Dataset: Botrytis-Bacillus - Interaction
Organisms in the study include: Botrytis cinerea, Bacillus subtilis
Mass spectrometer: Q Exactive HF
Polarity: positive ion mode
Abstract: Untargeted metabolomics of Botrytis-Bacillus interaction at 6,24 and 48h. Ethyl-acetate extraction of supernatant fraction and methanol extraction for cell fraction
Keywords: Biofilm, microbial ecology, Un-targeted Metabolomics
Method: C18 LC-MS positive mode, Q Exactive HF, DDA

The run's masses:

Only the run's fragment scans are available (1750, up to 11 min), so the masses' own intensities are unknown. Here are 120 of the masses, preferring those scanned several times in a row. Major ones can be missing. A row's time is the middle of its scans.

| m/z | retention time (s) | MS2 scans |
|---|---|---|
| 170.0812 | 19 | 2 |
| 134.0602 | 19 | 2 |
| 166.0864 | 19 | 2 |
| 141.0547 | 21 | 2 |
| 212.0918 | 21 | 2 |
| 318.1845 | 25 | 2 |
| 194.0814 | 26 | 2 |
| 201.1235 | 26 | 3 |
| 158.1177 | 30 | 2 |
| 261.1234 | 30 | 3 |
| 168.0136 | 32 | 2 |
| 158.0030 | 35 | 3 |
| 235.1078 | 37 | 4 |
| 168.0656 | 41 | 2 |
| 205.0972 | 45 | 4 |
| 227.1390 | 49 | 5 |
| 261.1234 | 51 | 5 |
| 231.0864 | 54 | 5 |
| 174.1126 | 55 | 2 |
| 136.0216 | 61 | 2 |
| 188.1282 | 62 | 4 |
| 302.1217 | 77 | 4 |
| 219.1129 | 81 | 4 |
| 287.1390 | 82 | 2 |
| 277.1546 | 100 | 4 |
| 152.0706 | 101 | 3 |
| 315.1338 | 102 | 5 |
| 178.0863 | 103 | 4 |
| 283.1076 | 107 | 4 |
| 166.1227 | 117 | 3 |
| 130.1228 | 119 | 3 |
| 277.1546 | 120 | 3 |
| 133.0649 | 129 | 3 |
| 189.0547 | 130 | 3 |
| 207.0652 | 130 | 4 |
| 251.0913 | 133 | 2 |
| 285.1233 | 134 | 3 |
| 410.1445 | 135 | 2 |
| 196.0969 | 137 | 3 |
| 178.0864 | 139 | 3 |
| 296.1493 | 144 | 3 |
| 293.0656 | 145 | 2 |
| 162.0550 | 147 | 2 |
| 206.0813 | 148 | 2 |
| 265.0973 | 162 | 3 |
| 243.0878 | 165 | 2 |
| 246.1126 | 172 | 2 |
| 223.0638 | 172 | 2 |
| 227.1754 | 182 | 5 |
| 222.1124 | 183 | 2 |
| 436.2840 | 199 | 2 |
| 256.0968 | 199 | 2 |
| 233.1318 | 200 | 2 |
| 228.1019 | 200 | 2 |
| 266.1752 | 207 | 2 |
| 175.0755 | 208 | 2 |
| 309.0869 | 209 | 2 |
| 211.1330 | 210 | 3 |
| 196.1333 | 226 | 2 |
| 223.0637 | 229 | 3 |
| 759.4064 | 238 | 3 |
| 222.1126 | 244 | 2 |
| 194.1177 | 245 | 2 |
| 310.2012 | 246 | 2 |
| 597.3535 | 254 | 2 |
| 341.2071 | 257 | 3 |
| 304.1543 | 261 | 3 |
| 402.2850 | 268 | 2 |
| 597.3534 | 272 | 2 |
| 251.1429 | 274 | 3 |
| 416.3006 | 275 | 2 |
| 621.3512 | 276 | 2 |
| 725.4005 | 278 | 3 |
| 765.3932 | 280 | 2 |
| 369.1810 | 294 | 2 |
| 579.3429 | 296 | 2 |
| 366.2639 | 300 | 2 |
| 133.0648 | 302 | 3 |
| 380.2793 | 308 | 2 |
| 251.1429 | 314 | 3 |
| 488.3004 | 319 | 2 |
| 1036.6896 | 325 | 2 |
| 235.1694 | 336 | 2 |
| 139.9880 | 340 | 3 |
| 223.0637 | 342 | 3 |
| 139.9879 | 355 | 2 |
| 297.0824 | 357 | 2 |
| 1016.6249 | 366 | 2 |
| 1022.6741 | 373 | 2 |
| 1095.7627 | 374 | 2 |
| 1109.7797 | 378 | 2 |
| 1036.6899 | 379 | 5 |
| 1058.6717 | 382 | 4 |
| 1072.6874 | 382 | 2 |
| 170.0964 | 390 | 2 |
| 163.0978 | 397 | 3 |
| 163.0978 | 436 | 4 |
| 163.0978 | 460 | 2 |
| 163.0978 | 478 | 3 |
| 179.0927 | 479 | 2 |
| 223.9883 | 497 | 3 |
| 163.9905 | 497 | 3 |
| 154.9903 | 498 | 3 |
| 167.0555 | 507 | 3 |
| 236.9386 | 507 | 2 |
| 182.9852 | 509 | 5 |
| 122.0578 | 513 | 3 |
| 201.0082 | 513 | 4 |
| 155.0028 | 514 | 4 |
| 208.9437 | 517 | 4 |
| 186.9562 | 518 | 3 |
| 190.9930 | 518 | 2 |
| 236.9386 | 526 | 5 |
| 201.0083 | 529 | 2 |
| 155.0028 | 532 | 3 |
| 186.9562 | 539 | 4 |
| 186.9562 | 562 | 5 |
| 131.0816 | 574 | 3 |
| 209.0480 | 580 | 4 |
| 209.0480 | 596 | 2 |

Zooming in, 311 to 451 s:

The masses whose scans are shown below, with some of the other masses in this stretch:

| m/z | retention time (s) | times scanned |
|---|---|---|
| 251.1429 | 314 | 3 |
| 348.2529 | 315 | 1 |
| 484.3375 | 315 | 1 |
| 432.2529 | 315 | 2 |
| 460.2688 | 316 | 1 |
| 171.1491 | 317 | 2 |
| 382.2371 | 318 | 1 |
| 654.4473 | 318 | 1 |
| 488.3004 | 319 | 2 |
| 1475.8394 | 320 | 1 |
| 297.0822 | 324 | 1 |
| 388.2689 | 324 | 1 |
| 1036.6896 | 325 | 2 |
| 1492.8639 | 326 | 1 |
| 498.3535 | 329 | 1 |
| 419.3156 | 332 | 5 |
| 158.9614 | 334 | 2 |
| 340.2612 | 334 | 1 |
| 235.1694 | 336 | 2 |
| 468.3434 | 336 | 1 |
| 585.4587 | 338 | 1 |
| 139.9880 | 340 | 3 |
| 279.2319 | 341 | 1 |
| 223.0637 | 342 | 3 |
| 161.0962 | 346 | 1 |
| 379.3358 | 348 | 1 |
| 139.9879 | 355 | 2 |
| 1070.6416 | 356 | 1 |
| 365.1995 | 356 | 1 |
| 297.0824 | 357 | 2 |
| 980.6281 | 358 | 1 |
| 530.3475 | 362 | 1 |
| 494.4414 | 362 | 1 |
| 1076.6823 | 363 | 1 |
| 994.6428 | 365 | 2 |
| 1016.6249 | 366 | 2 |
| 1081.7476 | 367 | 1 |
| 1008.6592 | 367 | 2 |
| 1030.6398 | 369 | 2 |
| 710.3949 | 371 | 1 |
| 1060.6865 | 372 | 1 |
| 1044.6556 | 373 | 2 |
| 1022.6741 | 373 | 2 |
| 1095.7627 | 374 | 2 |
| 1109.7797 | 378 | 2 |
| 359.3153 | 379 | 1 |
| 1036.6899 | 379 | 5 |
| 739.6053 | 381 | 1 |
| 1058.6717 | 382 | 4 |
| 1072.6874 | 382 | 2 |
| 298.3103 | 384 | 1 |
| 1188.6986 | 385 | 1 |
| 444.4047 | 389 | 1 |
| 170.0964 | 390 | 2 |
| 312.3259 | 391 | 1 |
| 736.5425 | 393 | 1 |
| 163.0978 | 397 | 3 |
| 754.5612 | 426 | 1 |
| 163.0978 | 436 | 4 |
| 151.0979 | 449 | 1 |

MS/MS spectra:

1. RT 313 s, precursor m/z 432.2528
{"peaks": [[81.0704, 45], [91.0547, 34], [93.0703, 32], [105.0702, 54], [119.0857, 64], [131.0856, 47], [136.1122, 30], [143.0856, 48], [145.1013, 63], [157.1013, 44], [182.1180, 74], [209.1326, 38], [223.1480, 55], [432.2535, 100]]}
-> The ion is C28H34NO3+.
Fragment ions: 432.2535 C28H34NO3+ precursor; 223.1480 C17H19+; 209.1326 C16H17+; 182.1180 C10H16NO2+; 157.1013 C12H13+; 145.1013 C11H13+; 143.0856 C11H11+; 136.1122 C9H14N+; 131.0856 C10H11+; 119.0857 C9H11+; 105.0702 C8H9+; 93.0703 C7H9+; 91.0547 C7H7+; 81.0704 C6H9+

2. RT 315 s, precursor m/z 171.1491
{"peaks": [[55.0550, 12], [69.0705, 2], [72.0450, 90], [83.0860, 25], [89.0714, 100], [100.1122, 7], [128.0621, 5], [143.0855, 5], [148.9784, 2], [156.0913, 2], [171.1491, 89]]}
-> C9H19N2O+; most likely C9H18N2O as [M+H]+. No structure assigned.
Structure candidates for C9H18N2O [M+H]+, most likely first: 3-Cyclohexyl-1,1-dimethylurea, CN(C)C(=O)NC1CCCCC1: 28%; something else: 72%
Fragment ions: 171.1491 C9H19N2O+ precursor; 100.1122 C6H14N+; 89.0714 C3H9N2O+; 83.0860 C6H11+; 72.0450 C3H6NO+; 55.0550 C4H7+

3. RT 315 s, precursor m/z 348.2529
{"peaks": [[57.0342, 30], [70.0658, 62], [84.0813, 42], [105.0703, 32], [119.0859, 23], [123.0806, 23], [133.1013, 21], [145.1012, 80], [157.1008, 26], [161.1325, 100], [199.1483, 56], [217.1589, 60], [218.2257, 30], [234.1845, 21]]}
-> The ion is C21H34NO3+.
Fragment ions: 217.1589 C15H21O+; 199.1483 C15H19+; 161.1325 C12H17+; 157.1008 C12H13+; 145.1012 C11H13+; 133.1013 C10H13+; 123.0806 C8H11O+; 119.0859 C9H11+; 105.0703 C8H9+; 84.0813 C5H10N+; 70.0658 C4H8N+; 57.0342 C3H5O+

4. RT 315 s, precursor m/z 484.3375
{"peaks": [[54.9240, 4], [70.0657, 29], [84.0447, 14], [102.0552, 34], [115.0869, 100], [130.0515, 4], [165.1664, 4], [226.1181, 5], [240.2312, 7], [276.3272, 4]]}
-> C25H46N3O6+; most likely C25H45N3O6 as [M+H]+. No structure assigned.
Fragment ions: 226.1181 C10H16N3O3+; 115.0869 C5H11N2O+; 102.0552 C4H8NO2+; 84.0447 C4H6NO+; 70.0657 C4H8N+

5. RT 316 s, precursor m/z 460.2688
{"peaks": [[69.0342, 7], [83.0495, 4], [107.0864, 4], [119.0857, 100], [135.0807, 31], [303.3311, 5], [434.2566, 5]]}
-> The ion is C26H38NO6+. A better scan would help confirm this.
Fragment ions: 135.0807 C9H11O+; 119.0857 C9H11+; 107.0864 C8H11+; 69.0342 C4H5O+

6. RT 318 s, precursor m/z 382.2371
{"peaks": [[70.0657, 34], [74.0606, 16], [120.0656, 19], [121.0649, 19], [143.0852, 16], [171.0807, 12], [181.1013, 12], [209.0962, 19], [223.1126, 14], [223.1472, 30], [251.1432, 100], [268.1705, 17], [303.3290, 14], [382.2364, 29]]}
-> The ion is C24H32NO3+.
Fragment ions: 382.2364 C24H32NO3+ precursor; 268.1705 C18H22NO+; 251.1432 C18H19O+; 223.1126 C16H15O+; 209.0962 C15H13O+; 181.1013 C14H13+; 171.0807 C12H11O+; 143.0852 C11H11+; 121.0649 C8H9O+; 120.0656 C4H10NO3+; 74.0606 C3H8NO+; 70.0657 C4H8N+

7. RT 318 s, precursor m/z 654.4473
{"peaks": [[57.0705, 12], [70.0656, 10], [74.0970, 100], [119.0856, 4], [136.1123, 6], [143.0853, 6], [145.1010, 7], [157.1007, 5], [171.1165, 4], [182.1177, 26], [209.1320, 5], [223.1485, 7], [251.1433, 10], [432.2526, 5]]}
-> Low-mass fragments fit 145.1010 C11H13+, 143.0853 C11H11+, 136.1123 C9H14N+, 74.0970 C4H12N+, 70.0656 C4H8N+. Formula: undetermined. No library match.

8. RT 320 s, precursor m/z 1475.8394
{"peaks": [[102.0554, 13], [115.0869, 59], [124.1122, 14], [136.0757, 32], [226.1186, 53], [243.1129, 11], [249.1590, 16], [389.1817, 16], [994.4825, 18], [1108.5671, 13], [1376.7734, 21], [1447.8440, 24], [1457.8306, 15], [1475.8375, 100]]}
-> C74H115N12O19+; most likely C74H114N12O19 as [M+H]+. No structure assigned.
Structure candidates for C74H114N12O19 [M+H]+, most likely first: SNA-60-367-17, CCC(C)C1N=C(O)C(Cc2ccc(O)cc2)N=C(O)C(CCC(N)=O)N=C(O)C2CCCN2C(=O)C(C(C)C)N=C(O)C(CCC(=O)O)N=C(O)C(C(C)O)N=C(O)C(NC(=O)C(CCCN)NC(=O)C(CCC(=O)O)NC(=O)CCCCCCCCCCCCC(C)C)Cc2ccc(cc2)OC1=O: 19%; SNA-60-367-18, CCCCCCCCCCCCCCCC(=O)NC(CCC(=O)O)C(=O)NC(CCCN)C(=O)NC1Cc2ccc(cc2)OC(=O)C(C(C)CC)N=C(O)C(Cc2ccc(O)cc2)N=C(O)C(CCC(N)=O)N=C(O)C2CCCN2C(=O)C(C(C)C)N=C(O)C(CCC(=O)O)N=C(O)C(C(C)O)N=C1O: 16%; something else: 65%
Fragment ions: 1475.8375 C74H115N12O19+ precursor; 1457.8306 C74H113N12O18+; 1447.8440 C73H115N12O18+; 1376.7734 C69H106N11O18+; 249.1590 C12H19N5O+•; 243.1129 C14H15N2O2+; 226.1186 C10H16N3O3+; 136.0757 C8H10NO+; 124.1122 C8H14N+; 115.0869 C5H11N2O+; 102.0554 C4H8NO2+

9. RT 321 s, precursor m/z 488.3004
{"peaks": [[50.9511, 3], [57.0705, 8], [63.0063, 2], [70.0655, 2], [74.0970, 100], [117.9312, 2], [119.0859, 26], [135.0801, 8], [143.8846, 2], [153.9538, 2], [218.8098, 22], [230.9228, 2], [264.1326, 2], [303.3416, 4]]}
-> Best ion formula, uncertain: C28H42NO6+. A better scan would help confirm this.
Fragment ions: 135.0801 C9H11O+; 119.0859 C9H11+; 74.0970 C4H12N+; 57.0705 C4H9+

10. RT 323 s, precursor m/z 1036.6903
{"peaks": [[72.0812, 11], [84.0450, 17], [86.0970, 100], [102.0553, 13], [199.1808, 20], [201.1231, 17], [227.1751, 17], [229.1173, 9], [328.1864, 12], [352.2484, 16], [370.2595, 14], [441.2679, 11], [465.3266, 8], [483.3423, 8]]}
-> C53H94N7O13+; most likely C53H93N7O13 as [M+H]+. No structure assigned.
Fragment ions: 465.3266 C33H41N2+; 441.2679 C16H37N6O8+; 370.2595 C20H36NO5+; 352.2484 C20H34NO4+; 227.1751 C12H23N2O2+; 201.1231 C9H17N2O3+; 199.1808 C11H23N2O+; 102.0553 C4H8NO2+; 86.0970 C5H12N+; 84.0450 C4H6NO+; 72.0812 C4H10N+

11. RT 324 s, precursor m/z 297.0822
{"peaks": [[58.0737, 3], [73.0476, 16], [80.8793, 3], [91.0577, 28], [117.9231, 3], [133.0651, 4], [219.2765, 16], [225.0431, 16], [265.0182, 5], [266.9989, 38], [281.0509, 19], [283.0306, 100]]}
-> Likely iron adduct ion: FeC10H25O4S+.

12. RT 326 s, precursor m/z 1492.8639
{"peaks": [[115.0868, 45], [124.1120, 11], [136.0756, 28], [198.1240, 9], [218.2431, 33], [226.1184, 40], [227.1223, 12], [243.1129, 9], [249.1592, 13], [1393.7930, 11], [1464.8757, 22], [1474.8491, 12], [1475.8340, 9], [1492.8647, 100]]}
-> Best ion formula, uncertain: C74H118N13O19+. This ion alone may not settle the call.
Fragment ions: 1492.8647 C74H118N13O19+ precursor; 1464.8757 C73H118N13O18+; 249.1592 C12H19N5O+•; 243.1129 C14H15N2O2+; 226.1184 C10H16N3O3+; 198.1240 C9H16N3O2+; 136.0756 C8H10NO+; 124.1120 C8H14N+; 115.0868 C5H11N2O+

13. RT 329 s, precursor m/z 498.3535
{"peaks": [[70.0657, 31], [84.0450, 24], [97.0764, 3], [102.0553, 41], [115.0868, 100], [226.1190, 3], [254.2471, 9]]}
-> Best ion formula, uncertain: C26H48N3O6+.
Fragment ions: 115.0868 C5H11N2O+; 102.0553 C4H8NO2+; 84.0450 C4H6NO+; 70.0657 C4H8N+

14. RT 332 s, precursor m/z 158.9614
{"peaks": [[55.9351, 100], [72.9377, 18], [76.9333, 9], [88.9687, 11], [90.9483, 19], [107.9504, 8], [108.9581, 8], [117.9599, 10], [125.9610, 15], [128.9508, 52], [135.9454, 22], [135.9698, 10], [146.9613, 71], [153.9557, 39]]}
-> Reads as salt cluster ion.

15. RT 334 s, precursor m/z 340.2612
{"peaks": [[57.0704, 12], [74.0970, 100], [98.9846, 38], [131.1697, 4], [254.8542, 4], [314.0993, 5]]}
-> Low-mass fragments fit 74.0970 C4H12N+, 57.0704 C4H9+. Candidate ion formulas, none certain: C21H35NNaO+ 0.09. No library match.

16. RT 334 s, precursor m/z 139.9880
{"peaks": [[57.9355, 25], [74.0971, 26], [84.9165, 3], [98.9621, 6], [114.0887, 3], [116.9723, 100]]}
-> Reads as inorganic or metal-containing ion. A better scan would help confirm this.

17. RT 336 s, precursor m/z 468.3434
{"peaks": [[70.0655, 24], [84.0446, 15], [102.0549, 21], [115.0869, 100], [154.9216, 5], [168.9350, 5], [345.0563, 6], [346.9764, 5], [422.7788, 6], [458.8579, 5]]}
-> Candidate ion formulas, none certain: C25H46N3O5+ 0.68. Top candidate: [M+H]+ of C25H45N3O5. Assuming C25H46N3O5+: fragments: 115.0869 C5H11N2O+, 102.0549 C4H8NO2+, 84.0446 C4H6NO+, 70.0655 C4H8N+. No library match.

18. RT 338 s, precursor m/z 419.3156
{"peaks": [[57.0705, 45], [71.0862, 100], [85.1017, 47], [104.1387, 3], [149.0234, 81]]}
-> C26H43O4+; most likely C26H42O4 as [M+H]+. No structure assigned.
Fragment ions: 149.0234 C8H5O3+; 85.1017 C6H13+; 71.0862 C5H11+; 57.0705 C4H9+

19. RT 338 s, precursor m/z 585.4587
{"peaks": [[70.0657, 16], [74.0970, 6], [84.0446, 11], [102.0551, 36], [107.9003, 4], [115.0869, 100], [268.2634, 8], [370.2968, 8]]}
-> Low-mass fragments fit 115.0869 C5H11N2O+, 102.0551 C4H8NO2+, 84.0446 C4H6NO+, 74.0970 C4H12N+, 70.0657 C4H8N+. Candidate ion formulas, none certain: C31H61N4O6+ 0.35. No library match.

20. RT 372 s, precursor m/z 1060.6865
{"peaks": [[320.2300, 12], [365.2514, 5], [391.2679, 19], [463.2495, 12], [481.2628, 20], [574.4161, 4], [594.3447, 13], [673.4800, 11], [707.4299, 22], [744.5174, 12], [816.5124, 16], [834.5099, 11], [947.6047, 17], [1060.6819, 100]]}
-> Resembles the [M+Na]+ spectrum of Surfactin B (CC(C)CCCCCCCCC1CC(=O)NC(CCC(=O)O)C(=O)NC(CC(C)C)C(=O)NC(CC(C)C)C(=O)NC(C(C)C)C(=O)NC(CC(=O)O)C(=O)NC(CC(C)C)C(=O)NC(CC(C)C)C(=O)O1, m/z 1044.6567); the precursor differs by +CH4. Likely C53H95N7O13, observed as [M+Na]+. Treat the relationship as a lead only.
Fragment ions: 1060.6819 C53H95N7NaO13+ precursor; 947.6047 C47H84N6NaO12+; 594.3447 C22H49N7NaO10+; 365.2514 C14H33N6O5+; 320.2300 C13H30N5O4+

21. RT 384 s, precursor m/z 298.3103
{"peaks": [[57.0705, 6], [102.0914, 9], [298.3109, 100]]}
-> C19H40NO+; most likely C19H39NO as [M+H]+. No structure assigned. A better scan would help confirm this.
Fragment ions: 298.3109 C19H40NO+ precursor; 102.0914 C5H12NO+; 57.0705 C4H9+

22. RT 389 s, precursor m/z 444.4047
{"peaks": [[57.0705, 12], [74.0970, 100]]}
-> The ion is C26H54NO4+.
Structure candidates for C26H53NO4 [M+H]+, most likely first: (1-hydroxy-3-octadecoxypropan-2-yl) N-butylcarbamate, CCCCCCCCCCCCCCCCCCOCC(CO)OC(=O)NCCCC: 14%; something else: 86%
Fragment ions: 74.0970 C4H12N+; 57.0705 C4H9+

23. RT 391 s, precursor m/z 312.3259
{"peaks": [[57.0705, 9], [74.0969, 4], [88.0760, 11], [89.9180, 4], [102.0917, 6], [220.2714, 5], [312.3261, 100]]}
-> C20H42NO+; most likely C20H41NO as [M+H]+. No structure assigned. Class: Fatty Acyls.
Fragment ions: 312.3261 C20H42NO+ precursor; 102.0917 C5H12NO+; 88.0760 C4H10NO+; 74.0969 C4H12N+; 57.0705 C4H9+

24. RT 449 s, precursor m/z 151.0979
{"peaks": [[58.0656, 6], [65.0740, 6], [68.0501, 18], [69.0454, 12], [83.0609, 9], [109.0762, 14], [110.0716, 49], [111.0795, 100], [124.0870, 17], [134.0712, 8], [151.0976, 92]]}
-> The ion is C7H11N4+.
Fragment ions: 151.0976 C7H11N4+ precursor; 134.0712 C7H8N3+; 124.0870 C6H10N3+; 110.0716 C5H8N3+; 109.0762 C6H9N2+; 83.0609 C4H7N2+; 69.0454 C3H5N2+; 68.0501 C4H6N+; 58.0656 C3H8N+

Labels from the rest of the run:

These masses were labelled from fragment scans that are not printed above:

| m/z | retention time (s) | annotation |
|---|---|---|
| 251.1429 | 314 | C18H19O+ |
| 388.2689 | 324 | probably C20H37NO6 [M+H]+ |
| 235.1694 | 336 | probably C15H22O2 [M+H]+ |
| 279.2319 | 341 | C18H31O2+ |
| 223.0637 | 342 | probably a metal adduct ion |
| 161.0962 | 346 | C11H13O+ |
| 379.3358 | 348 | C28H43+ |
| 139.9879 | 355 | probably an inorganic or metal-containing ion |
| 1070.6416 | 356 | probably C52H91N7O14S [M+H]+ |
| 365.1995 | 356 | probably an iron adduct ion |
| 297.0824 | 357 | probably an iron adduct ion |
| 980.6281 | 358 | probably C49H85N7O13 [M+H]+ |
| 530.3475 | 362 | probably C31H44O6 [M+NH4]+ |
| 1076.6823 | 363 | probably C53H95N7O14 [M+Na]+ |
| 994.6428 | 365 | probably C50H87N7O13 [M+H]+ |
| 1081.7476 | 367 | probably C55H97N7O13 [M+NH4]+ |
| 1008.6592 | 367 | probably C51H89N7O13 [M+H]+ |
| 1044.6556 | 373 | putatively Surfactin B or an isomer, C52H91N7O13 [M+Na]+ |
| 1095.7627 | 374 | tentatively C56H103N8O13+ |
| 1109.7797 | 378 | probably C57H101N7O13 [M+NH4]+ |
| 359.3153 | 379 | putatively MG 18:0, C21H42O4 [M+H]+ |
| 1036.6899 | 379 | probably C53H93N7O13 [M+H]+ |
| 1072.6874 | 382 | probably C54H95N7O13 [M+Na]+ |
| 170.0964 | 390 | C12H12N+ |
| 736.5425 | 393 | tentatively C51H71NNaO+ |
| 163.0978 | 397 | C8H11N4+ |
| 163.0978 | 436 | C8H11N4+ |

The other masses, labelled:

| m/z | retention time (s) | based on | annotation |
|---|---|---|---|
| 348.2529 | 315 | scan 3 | C21H34NO3+ |
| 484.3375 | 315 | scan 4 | probably C25H45N3O6 [M+H]+ |
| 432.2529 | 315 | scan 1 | C28H34NO3+ |
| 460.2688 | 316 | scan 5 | probably C26H38NO6+ |
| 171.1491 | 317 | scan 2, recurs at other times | probably C9H18N2O [M+H]+ (perhaps background, or a peak's tail) |
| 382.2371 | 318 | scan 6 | C24H32NO3+ |
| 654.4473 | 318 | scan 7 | unknown |
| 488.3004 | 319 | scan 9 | tentatively C28H42NO6+ |
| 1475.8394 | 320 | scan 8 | probably C74H114N12O19 [M+H]+ |
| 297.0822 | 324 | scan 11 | probably an iron adduct ion |
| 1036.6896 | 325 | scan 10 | probably C53H93N7O13 [M+H]+ |
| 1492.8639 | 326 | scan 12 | tentatively C74H118N13O19+ |
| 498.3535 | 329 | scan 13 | tentatively C26H48N3O6+ |
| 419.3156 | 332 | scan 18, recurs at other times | probably C26H42O4 [M+H]+ (perhaps background, or a peak's tail) |
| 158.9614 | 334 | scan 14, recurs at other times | probably a salt cluster ion (perhaps background, or a peak's tail) |
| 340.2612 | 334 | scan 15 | unknown |
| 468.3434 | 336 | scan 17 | unknown |
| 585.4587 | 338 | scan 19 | unknown |
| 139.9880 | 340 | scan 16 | probably an inorganic or metal-containing ion |
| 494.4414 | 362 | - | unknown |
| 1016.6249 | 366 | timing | probably [M+Na]+ of the molecule that gives 994.6428 (C50H87N7O13) |
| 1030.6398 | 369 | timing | probably [M+Na]+ of the molecule that gives 1008.6592 (C51H89N7O13) |
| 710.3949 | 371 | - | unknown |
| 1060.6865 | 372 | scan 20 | probably C53H95N7O13 [M+Na]+ |
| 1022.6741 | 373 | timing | probably [M+H]+ of the molecule that gives 1044.6556 (putatively Surfactin B or an isomer) |
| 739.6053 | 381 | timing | probably [2M+Na]+ of the molecule that gives 359.3153 (putatively MG 18:0) |
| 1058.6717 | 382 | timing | probably [M+Na]+ of the molecule that gives 1036.6899 (C53H93N7O13) |
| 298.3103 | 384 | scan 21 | probably C19H39NO [M+H]+ |
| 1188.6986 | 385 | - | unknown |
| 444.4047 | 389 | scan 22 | C26H54NO4+ |
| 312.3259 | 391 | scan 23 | probably C20H41NO [M+H]+ |
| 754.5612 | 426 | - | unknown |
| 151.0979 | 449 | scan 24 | C7H11N4+ |

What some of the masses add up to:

- At 365 s, 2 masses probably come from one molecule, C50H87N7O13: 994.6428 [M+H]+ and 1016.6249 [M+Na]+.
- At 367 s, 2 masses probably come from one molecule, C51H89N7O13: 1008.6592 [M+H]+ and 1030.6398 [M+Na]+.
- At 373 s, 2 masses probably come from one molecule, putatively Surfactin B or an isomer (C52H91N7O13): 1044.6556 [M+Na]+ and 1022.6741 [M+H]+.
- At 379 s, 2 masses probably come from one molecule, putatively MG 18:0 (C21H42O4): 359.3153 [M+H]+ and 739.6053 [2M+Na]+.
- At 379 s, 2 masses probably come from one molecule, C53H93N7O13: 1036.6899 [M+H]+ and 1058.6717 [M+Na]+.